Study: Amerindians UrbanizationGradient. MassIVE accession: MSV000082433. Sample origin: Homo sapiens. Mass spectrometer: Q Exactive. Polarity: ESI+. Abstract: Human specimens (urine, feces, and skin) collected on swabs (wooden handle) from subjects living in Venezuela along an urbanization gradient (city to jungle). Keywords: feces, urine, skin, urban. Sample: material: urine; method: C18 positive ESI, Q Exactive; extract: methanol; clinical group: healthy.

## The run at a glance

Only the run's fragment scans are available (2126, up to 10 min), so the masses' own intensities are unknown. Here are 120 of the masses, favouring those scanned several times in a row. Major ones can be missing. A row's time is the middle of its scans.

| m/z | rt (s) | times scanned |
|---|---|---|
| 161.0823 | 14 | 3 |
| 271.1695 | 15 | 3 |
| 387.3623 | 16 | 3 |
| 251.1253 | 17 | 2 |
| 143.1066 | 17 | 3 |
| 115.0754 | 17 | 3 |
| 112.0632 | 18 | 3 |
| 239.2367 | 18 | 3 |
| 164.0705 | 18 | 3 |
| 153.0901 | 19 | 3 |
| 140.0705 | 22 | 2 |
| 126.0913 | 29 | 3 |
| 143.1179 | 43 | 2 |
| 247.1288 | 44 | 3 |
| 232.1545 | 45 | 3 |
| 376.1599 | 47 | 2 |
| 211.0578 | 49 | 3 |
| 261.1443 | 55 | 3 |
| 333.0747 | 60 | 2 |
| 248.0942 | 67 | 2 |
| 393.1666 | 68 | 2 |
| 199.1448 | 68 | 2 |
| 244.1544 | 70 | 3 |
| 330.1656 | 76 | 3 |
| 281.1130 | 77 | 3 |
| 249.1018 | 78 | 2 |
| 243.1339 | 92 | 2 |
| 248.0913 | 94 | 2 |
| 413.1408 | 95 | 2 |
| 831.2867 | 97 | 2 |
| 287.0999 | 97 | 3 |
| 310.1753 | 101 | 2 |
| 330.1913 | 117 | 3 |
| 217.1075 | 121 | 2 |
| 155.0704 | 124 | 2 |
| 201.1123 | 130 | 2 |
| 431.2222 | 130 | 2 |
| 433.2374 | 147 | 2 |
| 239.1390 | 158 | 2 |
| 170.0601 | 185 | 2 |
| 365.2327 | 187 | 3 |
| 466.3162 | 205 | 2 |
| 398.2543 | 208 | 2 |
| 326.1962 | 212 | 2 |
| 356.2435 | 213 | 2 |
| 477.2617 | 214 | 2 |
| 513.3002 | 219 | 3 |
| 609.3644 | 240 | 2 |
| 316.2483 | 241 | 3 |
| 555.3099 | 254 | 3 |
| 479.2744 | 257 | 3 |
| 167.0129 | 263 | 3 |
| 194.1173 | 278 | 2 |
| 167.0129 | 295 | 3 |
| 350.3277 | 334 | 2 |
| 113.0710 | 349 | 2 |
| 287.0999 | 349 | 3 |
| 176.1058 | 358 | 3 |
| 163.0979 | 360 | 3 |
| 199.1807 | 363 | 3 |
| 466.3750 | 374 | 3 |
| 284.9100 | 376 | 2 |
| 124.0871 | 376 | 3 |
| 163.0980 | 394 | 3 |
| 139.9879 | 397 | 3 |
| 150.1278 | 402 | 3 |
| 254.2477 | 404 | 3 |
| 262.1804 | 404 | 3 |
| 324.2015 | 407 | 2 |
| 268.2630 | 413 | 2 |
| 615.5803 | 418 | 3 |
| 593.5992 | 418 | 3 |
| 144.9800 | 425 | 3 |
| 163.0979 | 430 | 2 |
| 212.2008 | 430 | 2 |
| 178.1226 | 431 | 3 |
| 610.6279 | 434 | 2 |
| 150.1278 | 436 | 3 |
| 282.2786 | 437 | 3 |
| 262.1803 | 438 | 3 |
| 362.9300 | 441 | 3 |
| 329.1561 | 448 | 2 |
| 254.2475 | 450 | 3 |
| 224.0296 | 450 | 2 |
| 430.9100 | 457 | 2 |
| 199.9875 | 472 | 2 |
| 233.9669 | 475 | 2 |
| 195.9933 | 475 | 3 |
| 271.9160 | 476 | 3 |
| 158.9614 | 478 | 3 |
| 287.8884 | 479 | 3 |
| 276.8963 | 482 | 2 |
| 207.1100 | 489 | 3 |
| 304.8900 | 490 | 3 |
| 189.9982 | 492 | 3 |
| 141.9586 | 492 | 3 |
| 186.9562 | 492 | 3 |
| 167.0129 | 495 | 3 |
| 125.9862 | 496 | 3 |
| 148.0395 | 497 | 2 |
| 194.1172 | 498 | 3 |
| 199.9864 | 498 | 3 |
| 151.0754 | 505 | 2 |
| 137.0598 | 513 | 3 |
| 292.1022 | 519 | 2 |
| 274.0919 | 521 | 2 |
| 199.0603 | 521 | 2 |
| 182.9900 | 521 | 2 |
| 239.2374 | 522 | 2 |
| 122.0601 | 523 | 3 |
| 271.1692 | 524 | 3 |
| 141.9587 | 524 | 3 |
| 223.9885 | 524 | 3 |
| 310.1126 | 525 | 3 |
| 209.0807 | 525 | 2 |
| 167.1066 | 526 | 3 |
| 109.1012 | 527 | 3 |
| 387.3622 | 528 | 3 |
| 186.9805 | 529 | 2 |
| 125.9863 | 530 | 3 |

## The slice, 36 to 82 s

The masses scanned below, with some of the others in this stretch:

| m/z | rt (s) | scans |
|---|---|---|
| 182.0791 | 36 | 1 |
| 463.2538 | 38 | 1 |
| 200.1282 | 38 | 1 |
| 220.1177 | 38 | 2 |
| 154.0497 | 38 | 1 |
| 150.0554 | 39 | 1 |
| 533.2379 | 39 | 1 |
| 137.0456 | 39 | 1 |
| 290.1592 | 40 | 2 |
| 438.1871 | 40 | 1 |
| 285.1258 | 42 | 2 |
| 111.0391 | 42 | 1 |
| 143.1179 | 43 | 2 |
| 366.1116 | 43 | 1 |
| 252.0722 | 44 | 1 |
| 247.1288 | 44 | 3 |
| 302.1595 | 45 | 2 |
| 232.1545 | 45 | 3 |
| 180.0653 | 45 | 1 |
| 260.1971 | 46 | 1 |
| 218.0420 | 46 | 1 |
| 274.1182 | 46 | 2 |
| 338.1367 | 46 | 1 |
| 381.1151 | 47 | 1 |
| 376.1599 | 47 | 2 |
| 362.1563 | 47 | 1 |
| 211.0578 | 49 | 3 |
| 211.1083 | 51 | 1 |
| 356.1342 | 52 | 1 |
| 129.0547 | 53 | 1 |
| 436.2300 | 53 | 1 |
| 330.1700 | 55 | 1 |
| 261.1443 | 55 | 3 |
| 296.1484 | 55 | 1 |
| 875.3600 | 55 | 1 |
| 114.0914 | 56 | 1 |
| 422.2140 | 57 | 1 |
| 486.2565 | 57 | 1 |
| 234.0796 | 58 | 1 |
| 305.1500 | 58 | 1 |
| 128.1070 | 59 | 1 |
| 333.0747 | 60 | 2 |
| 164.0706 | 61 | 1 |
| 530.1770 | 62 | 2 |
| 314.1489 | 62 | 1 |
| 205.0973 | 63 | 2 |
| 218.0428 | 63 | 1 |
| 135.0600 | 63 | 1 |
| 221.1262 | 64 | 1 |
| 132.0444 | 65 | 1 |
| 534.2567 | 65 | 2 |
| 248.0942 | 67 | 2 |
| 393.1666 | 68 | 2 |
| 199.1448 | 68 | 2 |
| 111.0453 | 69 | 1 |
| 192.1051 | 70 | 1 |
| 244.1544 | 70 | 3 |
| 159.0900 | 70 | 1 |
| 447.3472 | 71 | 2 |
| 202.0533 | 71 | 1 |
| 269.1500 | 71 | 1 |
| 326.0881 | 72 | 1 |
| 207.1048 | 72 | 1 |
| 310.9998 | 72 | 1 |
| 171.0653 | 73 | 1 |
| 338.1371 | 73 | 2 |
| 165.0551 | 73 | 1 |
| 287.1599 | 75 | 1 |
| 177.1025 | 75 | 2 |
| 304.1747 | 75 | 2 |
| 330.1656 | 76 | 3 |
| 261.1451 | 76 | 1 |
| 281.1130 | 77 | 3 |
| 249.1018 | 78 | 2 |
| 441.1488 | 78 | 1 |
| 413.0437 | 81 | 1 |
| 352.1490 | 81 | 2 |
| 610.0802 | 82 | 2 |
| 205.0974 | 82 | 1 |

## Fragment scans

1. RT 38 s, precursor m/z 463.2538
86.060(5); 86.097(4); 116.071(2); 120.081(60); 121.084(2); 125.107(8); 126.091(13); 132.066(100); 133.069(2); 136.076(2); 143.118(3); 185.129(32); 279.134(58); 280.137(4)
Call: Small ions: 132.066 C5H10NO3+, 125.107 C7H13N2+, 120.081 C8H10N+.

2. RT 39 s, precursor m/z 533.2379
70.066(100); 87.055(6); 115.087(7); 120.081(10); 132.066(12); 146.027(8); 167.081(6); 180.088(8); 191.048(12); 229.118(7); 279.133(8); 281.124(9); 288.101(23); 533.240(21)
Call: Ion C21H37N6O8S+, likely [M+H]+ of C21H36N6O8S; structure open. Class: Polypeptides.
Assigned peaks:
533.240 precursor
180.088 C7H10N5O+
167.081 C8H11N2O2+
146.027 C5H8NO2S+
132.066 C5H10NO3+
120.081 C8H10N+
115.087 C5H11N2O+
87.055 C3H7N2O+
70.066 C4H8N+

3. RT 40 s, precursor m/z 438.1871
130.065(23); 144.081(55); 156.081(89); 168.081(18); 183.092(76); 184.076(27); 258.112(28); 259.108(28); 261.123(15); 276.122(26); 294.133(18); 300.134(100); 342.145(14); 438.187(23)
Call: Ion C20H28N3O8+, likely [M+H]+ of C20H27N3O8; structure open.
Assigned peaks:
438.187 precursor
342.145 C18H20N3O4+
300.134 C16H18N3O3+ (C4H10O5 lost)
294.133 C15H20NO5+ (C5H8N2O3 lost)
276.122 C15H18NO4+ (C5H10N2O4 lost)
261.123 C14H17N2O3+ (C6H11NO5 lost)
259.108 C14H15N2O3+ (C6H13NO5 lost)
258.112 C15H16NO3+ (C5H12N2O5 lost)
184.076 C12H10NO+
183.092 C12H11N2+
168.081 C12H10N+
156.081 C11H10N+
144.081 C10H10N+
130.065 C9H8N+

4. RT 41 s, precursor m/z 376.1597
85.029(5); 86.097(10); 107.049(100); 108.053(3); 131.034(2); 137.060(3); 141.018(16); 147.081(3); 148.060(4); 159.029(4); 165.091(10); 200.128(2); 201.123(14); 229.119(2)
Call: Ion C16H26NO9+, likely [M+NH4]+ of C16H22O9; structure open.
Assigned peaks:
165.091 C10H13O2+
141.018 C6H5O4+
107.049 C7H7O+
85.029 C4H5O2+

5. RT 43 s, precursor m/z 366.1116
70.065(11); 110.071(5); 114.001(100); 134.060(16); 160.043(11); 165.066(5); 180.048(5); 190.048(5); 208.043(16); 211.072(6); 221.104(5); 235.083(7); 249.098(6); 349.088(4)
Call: Formula C16H19N3O5S, ion [M+H]+. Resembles Amoxicillin (CC1(C)SC2C(NC(=O)C(N)c3ccc(O)cc3)C(=O)N2C1C(=O)O) but not peak for peak; possibly an isomer.
Assigned peaks:
211.072 C9H11N2O4+ (C7H9NOS lost)
208.043 C10H10NO2S+ (C6H10N2O3 lost)
180.048 C9H10NOS+ (C7H10N2O4 lost)
165.066 C8H9N2O2+
160.043 C6H10NO2S+
134.060 C8H8NO+
114.001 C4H4NOS+
70.065 C4H8N+

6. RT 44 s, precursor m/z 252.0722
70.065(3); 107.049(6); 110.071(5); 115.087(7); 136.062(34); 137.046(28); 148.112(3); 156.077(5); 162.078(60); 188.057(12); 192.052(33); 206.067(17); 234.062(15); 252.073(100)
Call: Tentatively 2-(9H-purin-6-ylamino)butanedioic acid, O=C(O)CC(Nc1ncnc2[nH]cnc12)C(=O)O (C9H9N5O4, [M+H]+).
Possible structures for C9H9N5O4 [M+H]+ (probability):
2-(9H-purin-6-ylamino)butanedioic acid, O=C(O)CC(Nc1ncnc2[nH]cnc12)C(=O)O (0.67)
other (0.33)
Assigned peaks:
252.073 precursor
234.062 C9H8N5O3+ (H2O lost)
206.067 C8H8N5O2+ (CH2O2 lost)
192.052 C7H6N5O2+ (C2H4O2 lost)
188.057 C8H6N5O+ (CH2O2 + H2O lost)
162.078 C7H8N5+ (C2H2O4 lost)
156.077 C6H10N3O2+ (C3N2O2 lost)
137.046 C5H5N4O+ (C4H5NO3 lost)
136.062 C5H6N5+ (C4H4O4 lost)
110.071 C5H8N3+ (C4H2N2O4 lost)

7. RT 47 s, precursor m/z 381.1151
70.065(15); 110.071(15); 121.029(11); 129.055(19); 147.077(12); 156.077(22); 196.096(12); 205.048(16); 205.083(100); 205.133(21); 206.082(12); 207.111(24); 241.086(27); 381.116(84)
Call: Elutes with scan 4, and together they fit one molecule, C16H22O9, as [M+NH4]+ there and [M+Na]+ here. From this scan alone: Candidate ion formulas, none certain: C14H17N6O7+ 0.26. Mass differences fit C6H8O6 to 205.083. Small ions: 147.077 C5H11N2O3+, 70.065 C4H8N+.

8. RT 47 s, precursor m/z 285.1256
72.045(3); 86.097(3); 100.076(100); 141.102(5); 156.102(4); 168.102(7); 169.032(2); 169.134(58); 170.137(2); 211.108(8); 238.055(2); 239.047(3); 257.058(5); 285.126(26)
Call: Ion C13H21N2O3S+, likely [M+H]+ of C13H20N2O3S; structure open.
Possible structures for C13H20N2O3S [M+H]+ (probability):
CC(=O)NCCCNCc1ccc(S(C)(=O)=O)cc1 (in silico) (0.16)
other (0.84)
Assigned peaks:
285.126 precursor
211.108 C10H15N2O3+ (C3H6S lost)
169.134 C9H17N2O+ (C4H4O2S lost)
168.102 C9H14NO2+ (C4H7NOS lost)
141.102 C7H13N2O+ (C6H8O2S lost)
100.076 C5H10NO+ (C8H11NO2S lost)

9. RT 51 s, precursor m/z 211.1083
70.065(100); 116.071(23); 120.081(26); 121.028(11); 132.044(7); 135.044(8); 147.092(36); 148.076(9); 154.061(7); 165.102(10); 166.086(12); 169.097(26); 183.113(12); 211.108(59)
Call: Ion C10H15N2O3+, likely [M+H]+ of C10H14N2O3; structure open.
Assigned peaks:
211.108 precursor
183.113 C9H15N2O2+ (CO lost)
169.097 C8H13N2O2+ (C2H2O lost)
166.086 C9H12NO2+ (CH3NO lost)
165.102 C9H13N2O+ (CH2O2 lost)
148.076 C9H10NO+ (CH5NO2 lost)
147.092 C9H11N2+ (CH2O2 + H2O lost)
135.044 C8H7O2+ (C2H8N2O lost)
132.044 C8H6NO+
121.028 C7H5O2+ (C3H10N2O lost)
120.081 C8H10N+ (C2H5NO3 lost)
116.071 C5H10NO2+ (C5H5NO lost)
70.065 C4H8N+ (C6H7NO3 lost)

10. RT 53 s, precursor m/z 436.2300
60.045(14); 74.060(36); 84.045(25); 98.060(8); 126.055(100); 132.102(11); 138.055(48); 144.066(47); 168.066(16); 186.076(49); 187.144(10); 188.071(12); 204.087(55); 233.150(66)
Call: Ion C18H34N3O9+, likely [M+H]+ of C18H33N3O9; structure open.
Possible structures for C18H33N3O9 [M+H]+ (probability):
CC(=O)NC1C(OC(C)C(N)C(=O)NC(CC(C)C)C(=O)O)OC(CO)C(O)C1O (in silico) (0.10)
CCC(C)C(NC(=O)C(N)C(C)OC1OC(CO)C(O)C(O)C1NC(C)=O)C(=O)O (in silico) (0.06)
other (0.84)
Assigned peaks:
233.150 C10H21N2O4+
204.087 C8H14NO5+
188.071 C11H10NO2+
187.144 C9H19N2O2+
186.076 C8H12NO4+
168.066 C8H10NO3+
144.066 C6H10NO3+
138.055 C7H8NO2+
132.102 C6H14NO2+
126.055 C6H8NO2+
98.060 C5H8NO+
84.045 C4H6NO+
74.060 C3H8NO+
60.045 C2H6NO+

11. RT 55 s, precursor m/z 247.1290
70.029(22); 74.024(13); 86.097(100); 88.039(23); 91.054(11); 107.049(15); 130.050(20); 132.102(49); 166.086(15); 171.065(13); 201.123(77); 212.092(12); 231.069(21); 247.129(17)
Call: Ion C10H19N2O5+, likely [M+H]+ of C10H18N2O5; structure open.
Possible structures for C10H18N2O5 [M+H]+ (probability):
beta-Aspartylleucine, CC(C)CC(NC(=O)CC(N)C(=O)O)C(=O)O (0.43)
Asp-Ile, CCC(C)C(NC(=O)C(N)CC(=O)O)C(=O)O (0.03)
other (0.54)
Assigned peaks:
247.129 precursor
212.092 C10H14NO4+ (H2O + NH3 lost)
201.123 C9H17N2O3+ (CH2O2 lost)
171.065 C8H11O4+ (C2H8N2O lost)
166.086 C9H12NO2+
132.102 C6H14NO2+ (C4H5NO3 lost)
130.050 C5H8NO3+ (C5H11NO2 lost)
107.049 C7H7O+
91.054 C7H7+
88.039 C3H6NO2+ (C7H13NO3 lost)
86.097 C5H12N+ (C5H7NO5 lost)
74.024 C2H4NO2+ (C8H15NO3 lost)
70.029 C3H4NO+ (C7H15NO4 lost)

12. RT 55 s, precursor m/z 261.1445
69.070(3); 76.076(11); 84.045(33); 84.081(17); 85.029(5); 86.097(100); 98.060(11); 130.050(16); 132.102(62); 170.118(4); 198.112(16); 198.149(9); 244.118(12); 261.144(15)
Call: Level 3: C11H20N2O5 | [M+H]+ | gamma-Glutamylleucine or isomer | C(=O)(O)C(N)CCC(O)=NC(CC(C)C)C(=O)O.
Assigned peaks:
261.144 precursor
244.118 C11H18NO5+ (NH3 lost)
198.112 C10H16NO3+ (CH5NO2 lost)
170.118 C9H16NO2+ (C2H5NO3 lost)
132.102 C6H14NO2+ (C5H7NO3 lost)
130.050 C5H8NO3+ (C6H13NO2 lost)
86.097 C5H12N+ (C6H9NO5 lost)
84.045 C4H6NO+ (C7H15NO4 lost)

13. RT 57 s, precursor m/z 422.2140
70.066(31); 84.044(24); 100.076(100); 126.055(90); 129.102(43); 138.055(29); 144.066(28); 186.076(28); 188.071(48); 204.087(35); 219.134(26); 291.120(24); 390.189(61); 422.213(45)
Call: Ion C17H32N3O9+, likely [M+H]+ of C17H31N3O9; structure open.
Possible structures for C17H31N3O9 [M+H]+ (probability):
CC(=O)NC1C(OCC(N)C(=O)NC(CC(C)C)C(=O)O)OC(CO)C(O)C1O (in silico) (0.06)
CCC(C)C(NC(=O)C(N)COC1OC(CO)C(O)C(O)C1NC(C)=O)C(=O)O (in silico) (0.04)
other (0.90)
Assigned peaks:
422.213 precursor
390.189 C16H28N3O8+ (CH4O lost)
291.120 C11H19N2O7+ (C6H13NO2 lost)
219.134 C9H19N2O4+
204.087 C8H14NO5+
188.071 C11H10NO2+
186.076 C8H12NO4+
144.066 C6H10NO3+
138.055 C7H8NO2+
129.102 C6H13N2O+
126.055 C6H8NO2+
100.076 C5H10NO+
84.044 C4H6NO+
70.066 C4H8N+

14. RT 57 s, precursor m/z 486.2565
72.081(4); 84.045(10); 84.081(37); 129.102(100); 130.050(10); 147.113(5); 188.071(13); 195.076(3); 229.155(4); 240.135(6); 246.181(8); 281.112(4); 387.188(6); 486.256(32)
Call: Ion formula C21H36N5O8+; adduct and structure open.
Assigned peaks:
486.256 precursor
387.188 C16H27N4O7+ (C5H9NO lost)
246.181 C11H24N3O3+
240.135 C11H18N3O3+
188.071 C11H10NO2+
147.113 C6H15N2O2+
130.050 C5H8NO3+
129.102 C6H13N2O+
84.081 C5H10N+
84.045 C4H6NO+

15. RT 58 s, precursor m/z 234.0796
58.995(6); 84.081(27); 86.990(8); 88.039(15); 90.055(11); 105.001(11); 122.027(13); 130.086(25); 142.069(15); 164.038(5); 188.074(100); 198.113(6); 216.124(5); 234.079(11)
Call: Ion C9H16NO4S+, likely [M+H]+ of C9H15NO4S; structure open. Class: Carboxylic acids and derivatives.
Possible structures for C9H15NO4S [M+H]+ (probability):
O=C(O)C(CS)NC1(C(=O)O)CCCC1 (in silico) (0.14)
other (0.86)
Assigned peaks:
234.079 precursor
188.074 C8H14NO2S+ (CH2O2 lost)
164.038 C5H10NO3S+ (C4H6O lost)
142.069 C7H12NS+ (C2H4O4 lost)
130.086 C6H12NO2+ (C3H4O2S lost)
122.027 C3H8NO2S+ (C6H8O2 lost)
105.001 C3H5O2S+ (C6H11NO2 lost)
90.055 C3H8NO2+ (C6H8O2S lost)
88.039 C3H6NO2+ (C6H10O2S lost)
86.990 C3H3OS+ (C6H13NO3 lost)
84.081 C5H10N+ (C4H6O4S lost)
58.995 C2H3S+ (C7H13NO4 lost)

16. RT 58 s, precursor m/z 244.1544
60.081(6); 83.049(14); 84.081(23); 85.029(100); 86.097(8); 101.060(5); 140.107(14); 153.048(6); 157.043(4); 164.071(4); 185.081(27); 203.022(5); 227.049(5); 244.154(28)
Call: acylcarnitine; CAR 5:1; C12H21NO4; [M+H]+. Double-bond position and branching are not determined.
Assigned peaks:
244.154 precursor
185.081 C9H13O4+ (C3H9N lost)
164.071 C9H10NO2+
140.107 C8H14NO+ (C4H8O3 lost)
101.060 C5H9O2+ (C7H13NO2 lost)
86.097 C5H12N+ (C7H10O4 lost)
85.029 C4H5O2+ (C8H17NO2 lost)
84.081 C5H10N+ (C7H12O4 lost)
83.049 C5H7O+ (C7H15NO3 lost)
60.081 C3H10N+ (C9H12O4 lost)

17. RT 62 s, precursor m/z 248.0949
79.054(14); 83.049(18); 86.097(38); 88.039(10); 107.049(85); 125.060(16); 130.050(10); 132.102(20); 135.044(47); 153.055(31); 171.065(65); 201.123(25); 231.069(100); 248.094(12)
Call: Ion formula C10H18NO4S+; adduct and structure open.
Assigned peaks:
248.094 precursor
231.069 C10H15O4S+ (NH3 lost)
171.065 C8H11O4+ (C2H7NS lost)
153.055 C8H9O3+
135.044 C8H7O2+
125.060 C7H9O2+ (C3H9NO2S lost)
107.049 C7H7O+
83.049 C5H7O+ (C5H11NO3S lost)
79.054 C6H7+ (C4H11NO4S lost)

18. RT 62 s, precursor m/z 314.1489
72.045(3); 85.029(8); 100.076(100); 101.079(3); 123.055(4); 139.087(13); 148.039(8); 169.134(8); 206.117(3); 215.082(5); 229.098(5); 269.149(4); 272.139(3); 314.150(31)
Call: Candidate ion formulas, none certain: C17H20N3O3+ 0.47. Small ions: 85.029 C4H5O2+.

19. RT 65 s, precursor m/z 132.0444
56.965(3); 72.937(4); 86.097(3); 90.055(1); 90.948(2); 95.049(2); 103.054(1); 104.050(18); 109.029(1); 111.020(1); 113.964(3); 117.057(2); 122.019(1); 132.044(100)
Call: Ion formula C8H6NO+; adduct and structure open. This ion alone may not settle the call.
Assigned peaks:
132.044 precursor
104.050 C7H6N+ (CO lost)

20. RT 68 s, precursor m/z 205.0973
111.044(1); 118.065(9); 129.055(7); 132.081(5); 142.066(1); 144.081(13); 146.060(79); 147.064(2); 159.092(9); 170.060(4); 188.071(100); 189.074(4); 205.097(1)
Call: Tryptophan, C11H12N2O2, [M+H]+, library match (level 2). SMILES NC(Cc1c[nH]c2ccccc12)C(=O)O Alternative with the same formula: O=C(O)CNCc1c[nH]c2ccccc12.
Assigned peaks:
205.097 precursor
188.071 C11H10NO2+ (NH3 lost)
170.060 C11H8NO+ (H2O + NH3 lost)
159.092 C10H11N2+ (CH2O2 lost)
146.060 C9H8NO+ (C2H5NO lost)
144.081 C10H10N+ (CH3NO2 lost)
142.066 C10H8N+ (CH5NO2 lost)
132.081 C9H10N+ (C2H3NO2 lost)
118.065 C8H8N+ (C3H5NO2 lost)

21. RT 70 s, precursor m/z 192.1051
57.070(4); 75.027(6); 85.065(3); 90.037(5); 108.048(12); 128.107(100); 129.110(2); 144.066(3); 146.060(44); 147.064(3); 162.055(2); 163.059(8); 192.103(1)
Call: Best ion formula, uncertain: C8H18NO2S+.
Assigned peaks:
192.103 precursor
128.107 C7H14NO+ (CH4OS lost)
108.048 C3H10NOS+ (C5H8O lost)
90.037 C3H8NS+ (C5H10O2 lost)
75.027 C3H7S+ (C5H11NO2 lost)

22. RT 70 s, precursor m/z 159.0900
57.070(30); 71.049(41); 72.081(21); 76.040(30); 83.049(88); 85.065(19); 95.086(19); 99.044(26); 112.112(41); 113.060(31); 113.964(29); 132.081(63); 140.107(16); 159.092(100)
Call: Ion C10H11N2+, likely [M+H]+ of C10H10N2; structure open. Much of the strong signal is not assigned to this ion.

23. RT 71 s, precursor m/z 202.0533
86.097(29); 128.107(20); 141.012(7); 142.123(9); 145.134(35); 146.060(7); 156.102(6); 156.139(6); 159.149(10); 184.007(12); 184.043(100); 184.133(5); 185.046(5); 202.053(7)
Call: Best ion formula, uncertain: C8H12NO3S+. This scan alone may not settle the call.
Assigned peaks:
202.053 precursor
184.043 C8H10NO2S+ (H2O lost)
86.097 C5H12N+ (C3O3S lost)

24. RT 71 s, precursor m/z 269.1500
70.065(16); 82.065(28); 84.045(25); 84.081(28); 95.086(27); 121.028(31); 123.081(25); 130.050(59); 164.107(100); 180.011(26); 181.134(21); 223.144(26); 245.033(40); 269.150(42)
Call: Ion C13H21N2O4+, likely [M+H]+ of C13H20N2O4; structure open. Class: Carboxylic acids and derivatives.
Assigned peaks:
269.150 precursor
223.144 C12H19N2O2+ (CH2O2 lost)
181.134 C10H17N2O+ (C3H4O3 lost)
164.107 C10H14NO+ (C3H7NO3 lost)
130.050 C5H8NO3+ (C8H13NO lost)
123.081 C8H11O+ (C5H10N2O3 lost)
121.028 C7H5O2+ (C6H16N2O2 lost)
95.086 C7H11+ (C6H10N2O4 lost)
84.081 C5H10N+ (C8H11NO4 lost)
84.045 C4H6NO+ (C9H15NO3 lost)
82.065 C5H8N+ (C8H13NO4 lost)
70.065 C4H8N+ (C9H13NO4 lost)

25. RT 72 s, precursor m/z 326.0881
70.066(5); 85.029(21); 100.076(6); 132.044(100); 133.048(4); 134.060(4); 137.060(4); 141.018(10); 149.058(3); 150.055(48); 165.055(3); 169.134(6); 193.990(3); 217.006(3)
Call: Best ion formula, uncertain: C14H16NO8+.
Assigned peaks:
150.055 C8H8NO2+ (C6H8O6 lost)
141.018 C6H5O4+ (C8H11NO4 lost)
132.044 C8H6NO+ (C6H10O7 lost)
100.076 C5H10NO+
85.029 C4H5O2+
70.066 C4H8N+

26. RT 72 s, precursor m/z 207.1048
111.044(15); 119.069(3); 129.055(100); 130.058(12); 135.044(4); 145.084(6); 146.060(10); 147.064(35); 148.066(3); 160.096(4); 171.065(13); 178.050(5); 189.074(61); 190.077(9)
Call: Ion C8H16NO5+, likely [M+NH4]+ of C8H12O5; structure open. The selected precursor is its M+1 isotope peak.

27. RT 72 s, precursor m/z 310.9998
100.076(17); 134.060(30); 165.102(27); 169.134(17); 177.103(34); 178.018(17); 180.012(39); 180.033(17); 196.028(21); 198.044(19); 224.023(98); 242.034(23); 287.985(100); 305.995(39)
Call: No annotation.

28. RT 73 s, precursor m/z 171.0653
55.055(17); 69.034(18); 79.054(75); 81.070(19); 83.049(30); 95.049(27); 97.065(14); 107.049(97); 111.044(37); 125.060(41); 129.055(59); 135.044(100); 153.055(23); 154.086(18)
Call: Tentatively 3,4-dihydroxyphenylglycol, OCC(O)c1ccc(O)c(O)c1 (C8H10O4, [M+H]+).
Possible structures for C8H10O4 [M+H]+ (probability):
3,4-dihydroxyphenylglycol, OCC(O)c1ccc(O)c(O)c1 (0.62)
1,6-Dihydroxy-4-methylcyclohexa-2,4-diene-1-carboxylic acid, CC1=CC(O)C(O)(C(=O)O)C=C1 (0.08)
1,6-dihydroxy-2-methylcyclohexa-2,4-dienecarboxylic acid, CC1=CC=CC(O)C1(O)C(=O)O (0.04)
other (0.26)
Assigned peaks:
153.055 C8H9O3+ (H2O lost)
135.044 C8H7O2+ (2 H2O lost)
129.055 C6H9O3+ (C2H2O lost)
125.060 C7H9O2+ (CH2O2 lost)
111.044 C6H7O2+ (C2H4O2 lost)
107.049 C7H7O+ (CH2O2 + H2O lost)
97.065 C6H9O+ (C2H2O3 lost)
95.049 C6H7O+ (C2H4O3 lost)
83.049 C5H7O+ (C3H4O3 lost)
81.070 C6H9+ (C2H2O4 lost)
79.054 C6H7+ (C2H4O4 lost)
69.034 C4H5O+ (C4H6O3 lost)
55.055 C4H7+ (C4H4O4 lost)

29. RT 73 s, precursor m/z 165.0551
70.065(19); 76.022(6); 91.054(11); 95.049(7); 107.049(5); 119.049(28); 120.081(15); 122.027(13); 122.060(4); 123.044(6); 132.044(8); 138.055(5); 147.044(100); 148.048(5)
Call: Mass differences fit H2O to 147.044, CH2O2 to 119.049, C2H2O3 to 91.054. Small ions: 91.054 C7H7+.

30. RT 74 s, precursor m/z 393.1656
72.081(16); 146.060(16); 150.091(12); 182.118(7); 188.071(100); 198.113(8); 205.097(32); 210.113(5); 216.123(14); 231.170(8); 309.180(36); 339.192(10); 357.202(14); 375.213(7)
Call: Best ion formula, uncertain: C19H25N2O7+.
Assigned peaks:
309.180 C16H25N2O4+ (C3O3 lost)
216.123 C10H18NO4+ (C9H7NO3 lost)
210.113 C11H16NO3+ (C8H9NO4 lost)
205.097 C11H13N2O2+ (C8H12O5 lost)
198.113 C10H16NO3+ (C9H9NO4 lost)
188.071 C11H10NO2+
182.118 C10H16NO2+
150.091 C9H12NO+
146.060 C9H8NO+
72.081 C4H10N+

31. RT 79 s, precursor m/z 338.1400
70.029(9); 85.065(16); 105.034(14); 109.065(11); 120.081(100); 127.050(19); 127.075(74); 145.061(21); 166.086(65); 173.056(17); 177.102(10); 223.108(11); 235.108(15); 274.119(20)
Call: Small ions: 145.061 C5H9N2O3+, 127.050 C5H7N2O2+, 120.081 C8H10N+, 70.029 C3H4NO+.

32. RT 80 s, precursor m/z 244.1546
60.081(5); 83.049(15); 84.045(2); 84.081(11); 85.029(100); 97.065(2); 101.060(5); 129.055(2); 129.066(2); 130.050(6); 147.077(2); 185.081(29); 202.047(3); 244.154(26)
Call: Ion formula C12H22NO4+; adduct and structure open.
Assigned peaks:
244.154 precursor
185.081 C9H13O4+ (C3H9N lost)
130.050 C5H8NO3+ (C7H14O lost)
101.060 C5H9O2+ (C7H13NO2 lost)
85.029 C4H5O2+ (C8H17NO2 lost)
84.081 C5H10N+ (C7H12O4 lost)
83.049 C5H7O+ (C7H15NO3 lost)
60.081 C3H10N+ (C9H12O4 lost)

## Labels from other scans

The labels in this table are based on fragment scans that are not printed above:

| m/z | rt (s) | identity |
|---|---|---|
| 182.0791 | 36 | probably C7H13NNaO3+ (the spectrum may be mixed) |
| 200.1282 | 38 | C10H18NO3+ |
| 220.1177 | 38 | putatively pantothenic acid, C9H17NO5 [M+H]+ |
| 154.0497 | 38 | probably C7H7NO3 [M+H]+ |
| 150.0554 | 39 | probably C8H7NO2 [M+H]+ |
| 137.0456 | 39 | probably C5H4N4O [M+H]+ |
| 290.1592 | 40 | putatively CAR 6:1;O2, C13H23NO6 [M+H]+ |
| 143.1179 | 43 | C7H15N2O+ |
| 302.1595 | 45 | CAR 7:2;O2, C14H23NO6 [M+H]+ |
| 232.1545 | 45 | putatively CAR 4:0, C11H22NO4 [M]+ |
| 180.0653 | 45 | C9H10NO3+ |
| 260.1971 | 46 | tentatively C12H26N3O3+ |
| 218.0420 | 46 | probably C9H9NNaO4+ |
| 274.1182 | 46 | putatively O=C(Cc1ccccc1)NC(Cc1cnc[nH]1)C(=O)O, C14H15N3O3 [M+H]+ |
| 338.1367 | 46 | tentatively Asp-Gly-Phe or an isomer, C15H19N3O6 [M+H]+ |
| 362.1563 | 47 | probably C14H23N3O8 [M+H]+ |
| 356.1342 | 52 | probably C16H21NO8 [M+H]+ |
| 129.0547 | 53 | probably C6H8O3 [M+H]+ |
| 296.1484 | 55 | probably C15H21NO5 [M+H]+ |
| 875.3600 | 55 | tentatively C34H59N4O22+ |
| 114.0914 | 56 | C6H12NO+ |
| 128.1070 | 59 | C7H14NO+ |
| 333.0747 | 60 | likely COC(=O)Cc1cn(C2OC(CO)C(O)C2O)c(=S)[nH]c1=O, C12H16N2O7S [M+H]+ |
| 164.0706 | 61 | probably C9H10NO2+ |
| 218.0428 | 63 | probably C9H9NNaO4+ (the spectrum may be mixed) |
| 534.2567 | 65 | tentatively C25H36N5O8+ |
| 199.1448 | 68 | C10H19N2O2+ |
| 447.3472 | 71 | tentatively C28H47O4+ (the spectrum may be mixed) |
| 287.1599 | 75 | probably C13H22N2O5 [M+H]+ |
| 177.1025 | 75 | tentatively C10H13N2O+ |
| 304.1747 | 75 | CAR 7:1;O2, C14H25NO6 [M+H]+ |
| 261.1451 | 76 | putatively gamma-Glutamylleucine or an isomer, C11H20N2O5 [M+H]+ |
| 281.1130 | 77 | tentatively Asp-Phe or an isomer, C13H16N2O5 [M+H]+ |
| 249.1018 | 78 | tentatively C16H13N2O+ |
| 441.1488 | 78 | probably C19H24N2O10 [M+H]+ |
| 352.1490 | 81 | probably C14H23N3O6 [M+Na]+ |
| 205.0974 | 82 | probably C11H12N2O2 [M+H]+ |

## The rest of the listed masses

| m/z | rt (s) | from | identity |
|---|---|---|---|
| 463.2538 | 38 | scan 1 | unknown |
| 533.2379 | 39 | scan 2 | probably C21H36N6O8S [M+H]+ |
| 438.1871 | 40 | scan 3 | probably C20H27N3O8 [M+H]+ |
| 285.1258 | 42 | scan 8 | probably C13H20N2O3S [M+H]+ |
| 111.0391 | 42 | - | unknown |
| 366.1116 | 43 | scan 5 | tentatively Amoxicillin or an isomer, C16H19N3O5S [M+H]+ |
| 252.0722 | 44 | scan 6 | tentatively 2-(9H-purin-6-ylamino)butanedioic acid, C9H9N5O4 [M+H]+ |
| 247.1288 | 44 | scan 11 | probably C10H18N2O5 [M+H]+ |
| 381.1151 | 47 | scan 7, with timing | probably [M+Na]+ of the molecule that gives 376.1599 (C16H22O9) |
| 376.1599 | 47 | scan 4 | probably C16H22O9 [M+NH4]+ |
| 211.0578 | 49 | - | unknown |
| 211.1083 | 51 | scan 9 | probably C10H14N2O3 [M+H]+ |
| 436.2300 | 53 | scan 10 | probably C18H33N3O9 [M+H]+ |
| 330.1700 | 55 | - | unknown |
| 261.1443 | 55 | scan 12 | tentatively gamma-Glutamylleucine or an isomer, C11H20N2O5 [M+H]+ |
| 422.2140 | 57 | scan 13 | probably C17H31N3O9 [M+H]+ |
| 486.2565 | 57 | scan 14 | C21H36N5O8+ |
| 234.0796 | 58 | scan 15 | probably C9H15NO4S [M+H]+ |
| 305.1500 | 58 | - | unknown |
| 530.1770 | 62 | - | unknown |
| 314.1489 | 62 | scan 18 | unknown |
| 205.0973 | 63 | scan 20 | putatively Tryptophan or an isomer, C11H12N2O2 [M+H]+ |
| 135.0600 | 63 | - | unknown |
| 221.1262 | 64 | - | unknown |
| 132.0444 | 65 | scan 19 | probably C8H6NO+ |
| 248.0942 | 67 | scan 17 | C10H18NO4S+ |
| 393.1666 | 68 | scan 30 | tentatively C19H25N2O7+ |
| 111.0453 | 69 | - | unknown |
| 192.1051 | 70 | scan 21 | tentatively C8H18NO2S+ |
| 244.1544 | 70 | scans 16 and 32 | CAR 5:1, C12H21NO4 [M+H]+ |
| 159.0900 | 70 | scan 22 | probably C10H10N2 [M+H]+ (the spectrum may be mixed) |
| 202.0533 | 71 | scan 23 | tentatively C8H12NO3S+ |
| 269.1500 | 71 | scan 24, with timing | probably [M+H-H2O]+ of the molecule that gives 287.1599 (C13H22N2O5) |
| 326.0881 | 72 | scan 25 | tentatively C14H16NO8+ |
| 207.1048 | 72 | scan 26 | perhaps an isotope peak of C8H16NO5+ |
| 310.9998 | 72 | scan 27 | unknown |
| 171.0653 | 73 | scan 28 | tentatively 3,4-dihydroxyphenylglycol, C8H10O4 [M+H]+ |
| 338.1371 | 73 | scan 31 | unknown |
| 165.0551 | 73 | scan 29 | unknown |
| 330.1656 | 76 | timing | probably [M+H]+ of the molecule that gives 352.1490 (C14H23N3O6) |
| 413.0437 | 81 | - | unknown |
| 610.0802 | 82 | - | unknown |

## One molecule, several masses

- At 47 s, 2 masses probably come from one molecule, C16H22O9: 376.1599 [M+NH4]+ and 381.1151 [M+Na]+.
- At 75 s, 2 masses probably come from one molecule, C13H22N2O5: 287.1599 [M+H]+ and 269.1500 [M+H-H2O]+.
- At 81 s, 2 masses probably come from one molecule, C14H23N3O6: 352.1490 [M+Na]+ and 330.1656 [M+H]+.